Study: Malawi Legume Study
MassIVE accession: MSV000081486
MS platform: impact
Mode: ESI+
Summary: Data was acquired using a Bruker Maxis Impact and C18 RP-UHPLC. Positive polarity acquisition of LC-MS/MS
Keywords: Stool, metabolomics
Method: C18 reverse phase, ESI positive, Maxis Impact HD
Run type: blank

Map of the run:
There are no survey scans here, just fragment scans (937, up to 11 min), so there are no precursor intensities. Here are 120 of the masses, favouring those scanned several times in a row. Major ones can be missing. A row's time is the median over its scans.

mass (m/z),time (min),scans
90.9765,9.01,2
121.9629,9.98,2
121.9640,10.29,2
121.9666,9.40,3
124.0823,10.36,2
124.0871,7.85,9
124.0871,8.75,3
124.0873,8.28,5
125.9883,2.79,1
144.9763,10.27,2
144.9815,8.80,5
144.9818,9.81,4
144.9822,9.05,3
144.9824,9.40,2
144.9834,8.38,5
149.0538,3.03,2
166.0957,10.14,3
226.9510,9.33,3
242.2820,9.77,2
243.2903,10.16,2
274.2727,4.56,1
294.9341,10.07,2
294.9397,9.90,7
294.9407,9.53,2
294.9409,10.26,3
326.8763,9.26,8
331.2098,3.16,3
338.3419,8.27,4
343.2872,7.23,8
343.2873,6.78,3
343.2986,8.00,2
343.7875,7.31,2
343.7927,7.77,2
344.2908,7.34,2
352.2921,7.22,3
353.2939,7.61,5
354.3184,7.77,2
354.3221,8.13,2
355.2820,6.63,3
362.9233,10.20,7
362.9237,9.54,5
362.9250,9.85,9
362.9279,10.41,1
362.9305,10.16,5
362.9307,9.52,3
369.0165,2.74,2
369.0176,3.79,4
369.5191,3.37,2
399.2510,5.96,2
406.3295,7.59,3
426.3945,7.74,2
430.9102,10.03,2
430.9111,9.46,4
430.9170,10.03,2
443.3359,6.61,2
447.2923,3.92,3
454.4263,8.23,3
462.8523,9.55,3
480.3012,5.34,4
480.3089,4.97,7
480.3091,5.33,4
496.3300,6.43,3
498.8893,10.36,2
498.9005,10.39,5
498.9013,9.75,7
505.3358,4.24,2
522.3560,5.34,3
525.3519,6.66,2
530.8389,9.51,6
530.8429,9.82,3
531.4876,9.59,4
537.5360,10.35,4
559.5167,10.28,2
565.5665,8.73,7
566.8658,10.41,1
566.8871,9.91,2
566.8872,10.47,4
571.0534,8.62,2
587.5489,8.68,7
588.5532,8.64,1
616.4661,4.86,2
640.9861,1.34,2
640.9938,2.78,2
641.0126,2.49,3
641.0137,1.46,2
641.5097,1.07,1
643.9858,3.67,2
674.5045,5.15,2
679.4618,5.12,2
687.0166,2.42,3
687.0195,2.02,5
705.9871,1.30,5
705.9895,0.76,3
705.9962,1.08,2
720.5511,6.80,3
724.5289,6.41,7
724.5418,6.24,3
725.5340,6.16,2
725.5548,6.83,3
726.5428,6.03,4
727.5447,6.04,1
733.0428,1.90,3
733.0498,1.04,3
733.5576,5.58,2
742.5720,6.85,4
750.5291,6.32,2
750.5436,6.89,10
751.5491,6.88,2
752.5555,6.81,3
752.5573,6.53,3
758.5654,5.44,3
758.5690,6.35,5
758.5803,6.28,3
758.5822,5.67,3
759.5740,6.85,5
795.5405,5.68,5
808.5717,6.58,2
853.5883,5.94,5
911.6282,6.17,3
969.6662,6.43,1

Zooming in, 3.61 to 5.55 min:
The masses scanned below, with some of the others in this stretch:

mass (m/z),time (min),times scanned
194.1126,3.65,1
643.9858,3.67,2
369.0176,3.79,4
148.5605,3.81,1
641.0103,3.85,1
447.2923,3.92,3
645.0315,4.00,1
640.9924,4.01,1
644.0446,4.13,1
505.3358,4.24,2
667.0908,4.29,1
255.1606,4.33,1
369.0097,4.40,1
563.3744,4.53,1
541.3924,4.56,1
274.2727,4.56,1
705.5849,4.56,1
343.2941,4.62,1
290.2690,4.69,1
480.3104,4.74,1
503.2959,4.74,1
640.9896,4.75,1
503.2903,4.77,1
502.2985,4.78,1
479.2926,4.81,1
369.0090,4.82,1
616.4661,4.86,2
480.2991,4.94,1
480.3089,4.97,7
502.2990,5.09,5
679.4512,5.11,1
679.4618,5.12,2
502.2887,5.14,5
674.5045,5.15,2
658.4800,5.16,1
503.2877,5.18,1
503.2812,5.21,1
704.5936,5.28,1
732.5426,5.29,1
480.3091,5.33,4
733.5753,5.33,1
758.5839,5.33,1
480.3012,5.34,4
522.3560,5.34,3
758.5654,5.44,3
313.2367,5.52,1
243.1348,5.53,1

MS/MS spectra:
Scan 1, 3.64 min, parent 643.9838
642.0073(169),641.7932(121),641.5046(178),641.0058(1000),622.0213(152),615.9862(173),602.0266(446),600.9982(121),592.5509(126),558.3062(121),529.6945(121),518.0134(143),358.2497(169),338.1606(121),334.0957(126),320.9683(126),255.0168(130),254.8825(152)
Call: Mass differences fit CO to 615.9862.

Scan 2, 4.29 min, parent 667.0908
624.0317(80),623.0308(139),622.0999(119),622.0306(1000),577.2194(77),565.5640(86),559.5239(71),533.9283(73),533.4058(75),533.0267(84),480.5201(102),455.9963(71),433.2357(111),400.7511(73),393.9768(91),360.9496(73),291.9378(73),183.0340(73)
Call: Mass differences fit C2H7N to 622.0306.

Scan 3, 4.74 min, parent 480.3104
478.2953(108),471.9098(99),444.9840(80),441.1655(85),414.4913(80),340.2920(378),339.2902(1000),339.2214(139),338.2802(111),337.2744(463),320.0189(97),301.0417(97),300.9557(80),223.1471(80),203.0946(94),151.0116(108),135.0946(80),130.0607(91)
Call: [M+H]+ of LPE 18:1, C23H46NO7P (rule-based lipid annotation). Double-bond position and branching are not determined.
Assigned peaks: 337.2744: C21H37O3+ | 339.2902: C21H39O3+

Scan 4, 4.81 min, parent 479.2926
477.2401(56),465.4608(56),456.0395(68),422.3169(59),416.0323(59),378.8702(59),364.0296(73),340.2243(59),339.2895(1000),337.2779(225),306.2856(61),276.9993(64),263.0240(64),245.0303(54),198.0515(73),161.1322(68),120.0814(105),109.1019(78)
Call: By mass alone: 161.1322 C12H17+, 120.0814 C8H10N+, 109.1019 C8H13+.

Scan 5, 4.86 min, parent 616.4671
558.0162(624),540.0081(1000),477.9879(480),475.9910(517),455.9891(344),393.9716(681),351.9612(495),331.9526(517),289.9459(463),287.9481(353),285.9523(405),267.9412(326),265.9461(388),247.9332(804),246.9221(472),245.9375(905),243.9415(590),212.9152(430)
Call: Best ion formula, uncertain: C30H66NO11+. This scan alone may not settle the call. Much of the strong signal is not assigned to this ion.

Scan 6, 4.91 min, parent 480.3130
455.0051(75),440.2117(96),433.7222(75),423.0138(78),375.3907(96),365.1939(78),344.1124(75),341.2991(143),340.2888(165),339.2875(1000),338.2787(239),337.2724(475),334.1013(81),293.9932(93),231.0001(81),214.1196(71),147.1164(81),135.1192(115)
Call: Best ion formula, uncertain: C23H47NO7P+. This scan alone may not settle the call.
Assigned peaks: 147.1164: C11H15+ | 214.1196: C7H21NO4P+ | 337.2724: C21H37O3+ | 339.2875: C21H39O3+

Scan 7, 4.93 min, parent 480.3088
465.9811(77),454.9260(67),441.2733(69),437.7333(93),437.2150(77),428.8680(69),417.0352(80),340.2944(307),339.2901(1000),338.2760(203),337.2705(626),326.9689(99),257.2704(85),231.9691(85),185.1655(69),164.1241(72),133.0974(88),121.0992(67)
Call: Fragments are those of a lysophosphatidylethanolamine. Mass fits LPE 18:1, C23H46NO7P, as [M+H]+.
Assigned peaks: 339.2901: C21H39O3+

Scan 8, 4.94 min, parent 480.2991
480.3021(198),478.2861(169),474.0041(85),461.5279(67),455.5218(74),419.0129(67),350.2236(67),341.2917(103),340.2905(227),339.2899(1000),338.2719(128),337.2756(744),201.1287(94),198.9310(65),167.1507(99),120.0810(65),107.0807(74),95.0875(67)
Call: By mass alone: 120.0810 C8H10N+, 107.0807 C3H11N2O2+.

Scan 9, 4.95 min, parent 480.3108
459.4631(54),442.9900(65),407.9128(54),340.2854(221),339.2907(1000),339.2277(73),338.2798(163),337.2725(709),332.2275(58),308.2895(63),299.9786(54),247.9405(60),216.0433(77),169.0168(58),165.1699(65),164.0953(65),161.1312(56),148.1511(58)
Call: Lipid: LPE 18:1 (C23H46NO7P, [M+H]+).
Assigned peaks: 337.2725: C21H37O3+ | 338.2798: C17H41NO3P+ | 339.2277: C16H36O5P+ | 339.2907: C21H39O3+ | 340.2854: C20H38NO3+

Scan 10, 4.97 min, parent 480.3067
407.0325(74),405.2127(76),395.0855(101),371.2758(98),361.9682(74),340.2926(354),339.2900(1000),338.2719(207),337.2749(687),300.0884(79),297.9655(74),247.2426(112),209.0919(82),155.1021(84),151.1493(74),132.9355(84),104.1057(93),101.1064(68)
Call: lysophosphatidylethanolamine; LPE 18:1; C23H46NO7P; [M+H]+.
Assigned peaks: 151.1493: C11H19+ | 247.2426: C18H31+ | 337.2749: C21H37O3+ | 338.2719: C20H36NO3+ | 339.2900: C21H39O3+

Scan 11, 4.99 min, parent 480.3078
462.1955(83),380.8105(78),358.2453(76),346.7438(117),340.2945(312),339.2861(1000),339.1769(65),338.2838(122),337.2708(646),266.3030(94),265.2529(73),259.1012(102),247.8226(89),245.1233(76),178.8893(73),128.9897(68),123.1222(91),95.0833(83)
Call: Fragments are those of a lysophosphatidylethanolamine. Mass fits LPE 18:1, C23H46NO7P, as [M+H]+.
Assigned peaks: 265.2529: C18H33O+ | 338.2838: C17H41NO3P+

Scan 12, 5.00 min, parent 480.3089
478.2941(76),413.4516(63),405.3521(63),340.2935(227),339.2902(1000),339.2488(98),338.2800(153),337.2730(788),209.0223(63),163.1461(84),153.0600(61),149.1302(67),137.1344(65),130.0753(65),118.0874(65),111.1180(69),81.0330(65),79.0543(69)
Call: LPE 18:1, C23H46NO7P, [M+H]+; lysophosphatidylethanolamine by its class-specific fragments. Double-bond position and branching are not determined.
Assigned peaks: 79.0543: C6H7+ | 81.0330: C5H5O+ | 111.1180: C8H15+ | 118.0874: C5H12NO2+ | 337.2730: C21H37O3+ | 338.2800: C17H41NO3P+ | 339.2902: C21H39O3+

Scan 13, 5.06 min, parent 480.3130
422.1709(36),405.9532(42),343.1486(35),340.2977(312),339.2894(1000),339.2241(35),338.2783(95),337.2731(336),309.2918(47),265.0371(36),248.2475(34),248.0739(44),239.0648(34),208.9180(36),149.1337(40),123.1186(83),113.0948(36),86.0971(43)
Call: Best ion formula, uncertain: C23H47NO7P+. Likely class: Glycerophospholipids. This scan alone may not settle the call.
Assigned peaks: 86.0971: C5H12N+ | 149.1337: C11H17+ | 337.2731: C21H37O3+ | 339.2894: C21H39O3+

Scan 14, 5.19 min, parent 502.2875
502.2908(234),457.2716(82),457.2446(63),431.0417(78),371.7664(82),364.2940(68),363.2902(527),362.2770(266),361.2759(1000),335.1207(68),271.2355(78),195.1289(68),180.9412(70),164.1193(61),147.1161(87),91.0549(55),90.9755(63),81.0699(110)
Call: By mass alone: 91.0549 C7H7+, 81.0699 C6H9+.

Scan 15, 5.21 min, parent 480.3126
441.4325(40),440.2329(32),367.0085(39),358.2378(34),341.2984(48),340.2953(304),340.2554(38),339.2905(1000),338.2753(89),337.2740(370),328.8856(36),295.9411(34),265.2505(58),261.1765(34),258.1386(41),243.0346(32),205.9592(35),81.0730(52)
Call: Best ion formula, uncertain: C23H47NO7P+. Likely class: Glycerophospholipids.
Assigned peaks: 337.2740: C21H37O3+ | 339.2905: C21H39O3+

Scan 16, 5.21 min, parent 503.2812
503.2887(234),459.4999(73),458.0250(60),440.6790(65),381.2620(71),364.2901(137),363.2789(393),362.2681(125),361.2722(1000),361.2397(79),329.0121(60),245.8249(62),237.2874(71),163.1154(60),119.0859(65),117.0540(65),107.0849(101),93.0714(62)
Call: By mass alone: 119.0859 C9H11+, 117.0540 C5H9O3+.

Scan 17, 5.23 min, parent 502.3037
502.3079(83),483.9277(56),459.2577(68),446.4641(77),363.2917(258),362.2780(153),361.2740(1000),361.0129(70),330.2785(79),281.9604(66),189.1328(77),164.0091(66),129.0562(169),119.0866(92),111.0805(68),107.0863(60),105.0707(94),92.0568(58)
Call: By mass alone: 119.0866 C9H11+, 107.0863 C8H11+, 105.0707 C8H9+.

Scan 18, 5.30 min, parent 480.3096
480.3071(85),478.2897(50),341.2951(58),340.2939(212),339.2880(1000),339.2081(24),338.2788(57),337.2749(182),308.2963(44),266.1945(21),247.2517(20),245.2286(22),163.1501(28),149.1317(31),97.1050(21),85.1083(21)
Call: Level 3: LPE 18:1 | C23H46NO7P | [M+H]+. Double-bond position and branching are not determined.
Assigned peaks: 308.2963: C20H38NO+ | 337.2749: C21H37O3+ | 339.2880: C21H39O3+ | 480.3071: C23H47NO7P+ (precursor)

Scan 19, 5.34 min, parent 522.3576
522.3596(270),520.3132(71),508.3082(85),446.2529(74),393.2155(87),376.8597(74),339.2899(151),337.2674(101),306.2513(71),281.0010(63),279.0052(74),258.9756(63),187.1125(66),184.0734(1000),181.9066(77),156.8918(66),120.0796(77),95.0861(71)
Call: Best ion formula, uncertain: C26H53NO7P+. Likely class: Glycerophospholipids.
Assigned peaks: 95.0861: C7H11+ | 120.0796: C8H10N+ | 184.0734: C5H15NO4P+ | 187.1125: C13H15O+ | 339.2899: C21H39O3+ | 522.3596: C26H53NO7P+ (precursor)

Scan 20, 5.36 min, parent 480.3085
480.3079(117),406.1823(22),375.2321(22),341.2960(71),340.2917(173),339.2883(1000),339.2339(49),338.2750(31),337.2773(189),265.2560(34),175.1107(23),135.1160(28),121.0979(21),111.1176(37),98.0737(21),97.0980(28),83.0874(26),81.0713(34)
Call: Fragments are those of a lysophosphatidylethanolamine. Mass fits LPE 18:1, C23H46NO7P, as [M+H]+.
Assigned peaks: 339.2883: C21H39O3+ | 480.3079: C23H47NO7P+ (precursor)

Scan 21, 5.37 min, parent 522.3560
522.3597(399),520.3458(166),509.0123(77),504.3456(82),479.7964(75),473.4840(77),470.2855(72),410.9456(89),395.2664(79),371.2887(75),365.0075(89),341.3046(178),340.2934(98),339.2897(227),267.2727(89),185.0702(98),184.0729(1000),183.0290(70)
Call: The ion is C26H53NO7P+. Likely class: Glycerophospholipids.
Assigned peaks: 184.0729: C5H15NO4P+ | 339.2897: C21H39O3+ | 341.3046: C21H41O3+ | 504.3456: C26H51NO6P+ (loss of H2O) | 522.3597: C26H53NO7P+ (precursor)

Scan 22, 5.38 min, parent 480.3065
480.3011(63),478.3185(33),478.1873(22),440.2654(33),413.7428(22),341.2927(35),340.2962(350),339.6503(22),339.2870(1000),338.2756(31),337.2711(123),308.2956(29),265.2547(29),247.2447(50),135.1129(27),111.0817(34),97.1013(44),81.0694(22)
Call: Level 3: LPE 18:1 | C23H46NO7P | [M+H]+. The chain is known only by its carbons and double bonds.
Assigned peaks: 97.1013: C7H13+ | 339.2870: C21H39O3+

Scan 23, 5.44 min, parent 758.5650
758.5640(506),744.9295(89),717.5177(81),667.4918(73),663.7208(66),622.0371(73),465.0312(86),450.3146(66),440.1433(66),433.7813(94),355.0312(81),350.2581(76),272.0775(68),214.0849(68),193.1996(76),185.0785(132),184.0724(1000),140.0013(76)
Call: A weak lead: PC 34:2, C42H80NO8P, [M+H]+. This scan alone may not settle the call.
Assigned peaks: 184.0724: C5H15NO4P+ | 758.5640: C42H81NO8P+ (precursor)

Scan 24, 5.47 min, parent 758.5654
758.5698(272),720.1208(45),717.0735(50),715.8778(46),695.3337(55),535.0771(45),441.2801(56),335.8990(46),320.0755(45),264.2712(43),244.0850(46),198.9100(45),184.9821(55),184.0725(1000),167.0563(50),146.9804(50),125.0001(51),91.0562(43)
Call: Probably PC 34:2, C42H80NO8P, as [M+H]+.
Assigned peaks: 125.0001: C2H6O4P+ | 184.0725: C5H15NO4P+ | 441.2801: C24H42O5P+ | 758.5698: C42H81NO8P+ (precursor)

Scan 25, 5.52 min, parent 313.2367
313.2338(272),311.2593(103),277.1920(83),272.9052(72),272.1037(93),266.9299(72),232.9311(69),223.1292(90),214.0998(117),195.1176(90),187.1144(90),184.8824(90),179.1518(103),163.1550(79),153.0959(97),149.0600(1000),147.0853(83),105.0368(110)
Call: Best ion formula, uncertain: C18H33O4+. This scan alone may not settle the call.
Assigned peaks: 149.0600: C9H9O2+ | 313.2338: C18H33O4+ (precursor)

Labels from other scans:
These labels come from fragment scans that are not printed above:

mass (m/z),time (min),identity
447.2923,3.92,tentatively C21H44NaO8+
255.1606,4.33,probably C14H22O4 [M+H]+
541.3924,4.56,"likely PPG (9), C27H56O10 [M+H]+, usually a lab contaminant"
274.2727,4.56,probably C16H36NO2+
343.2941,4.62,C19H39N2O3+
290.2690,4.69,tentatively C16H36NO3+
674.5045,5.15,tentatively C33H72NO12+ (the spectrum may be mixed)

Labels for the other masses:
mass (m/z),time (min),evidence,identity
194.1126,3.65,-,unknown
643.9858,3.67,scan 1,unknown
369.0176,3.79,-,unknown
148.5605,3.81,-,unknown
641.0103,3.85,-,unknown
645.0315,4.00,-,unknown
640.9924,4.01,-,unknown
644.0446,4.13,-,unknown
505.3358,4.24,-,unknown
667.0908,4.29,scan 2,unknown
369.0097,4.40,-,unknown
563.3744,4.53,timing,"probably [M+Na]+ of the molecule that gives 541.3924 (likely PPG (9)), usually a lab contaminant"
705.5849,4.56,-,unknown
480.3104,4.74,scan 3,"LPE 18:1, C23H46NO7P [M+H]+"
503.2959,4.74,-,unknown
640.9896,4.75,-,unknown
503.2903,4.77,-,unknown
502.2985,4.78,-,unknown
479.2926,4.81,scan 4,unknown
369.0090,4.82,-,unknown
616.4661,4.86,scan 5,tentatively C30H66NO11+ (the spectrum may be mixed)
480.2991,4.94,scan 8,unknown
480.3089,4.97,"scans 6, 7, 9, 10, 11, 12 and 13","LPE 18:1, C23H46NO7P [M+H]+"
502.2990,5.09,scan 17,unknown
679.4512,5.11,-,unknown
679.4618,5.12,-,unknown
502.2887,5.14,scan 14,unknown
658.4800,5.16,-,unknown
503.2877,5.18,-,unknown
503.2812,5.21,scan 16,unknown
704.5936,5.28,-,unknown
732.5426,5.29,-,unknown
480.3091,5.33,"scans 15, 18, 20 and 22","LPE 18:1, C23H46NO7P [M+H]+"
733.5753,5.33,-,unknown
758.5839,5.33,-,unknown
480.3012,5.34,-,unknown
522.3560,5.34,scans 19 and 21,tentatively C26H53NO7P+
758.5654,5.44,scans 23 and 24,"likely PC 34:2, C42H80NO8P [M+H]+"
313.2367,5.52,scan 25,tentatively C18H33O4+
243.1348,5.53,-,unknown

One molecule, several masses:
- At 4.56 min, 2 masses probably come from one molecule, likely PPG (9) (C27H56O10), usually a lab contaminant: 541.3924 [M+H]+ and 563.3744 [M+Na]+.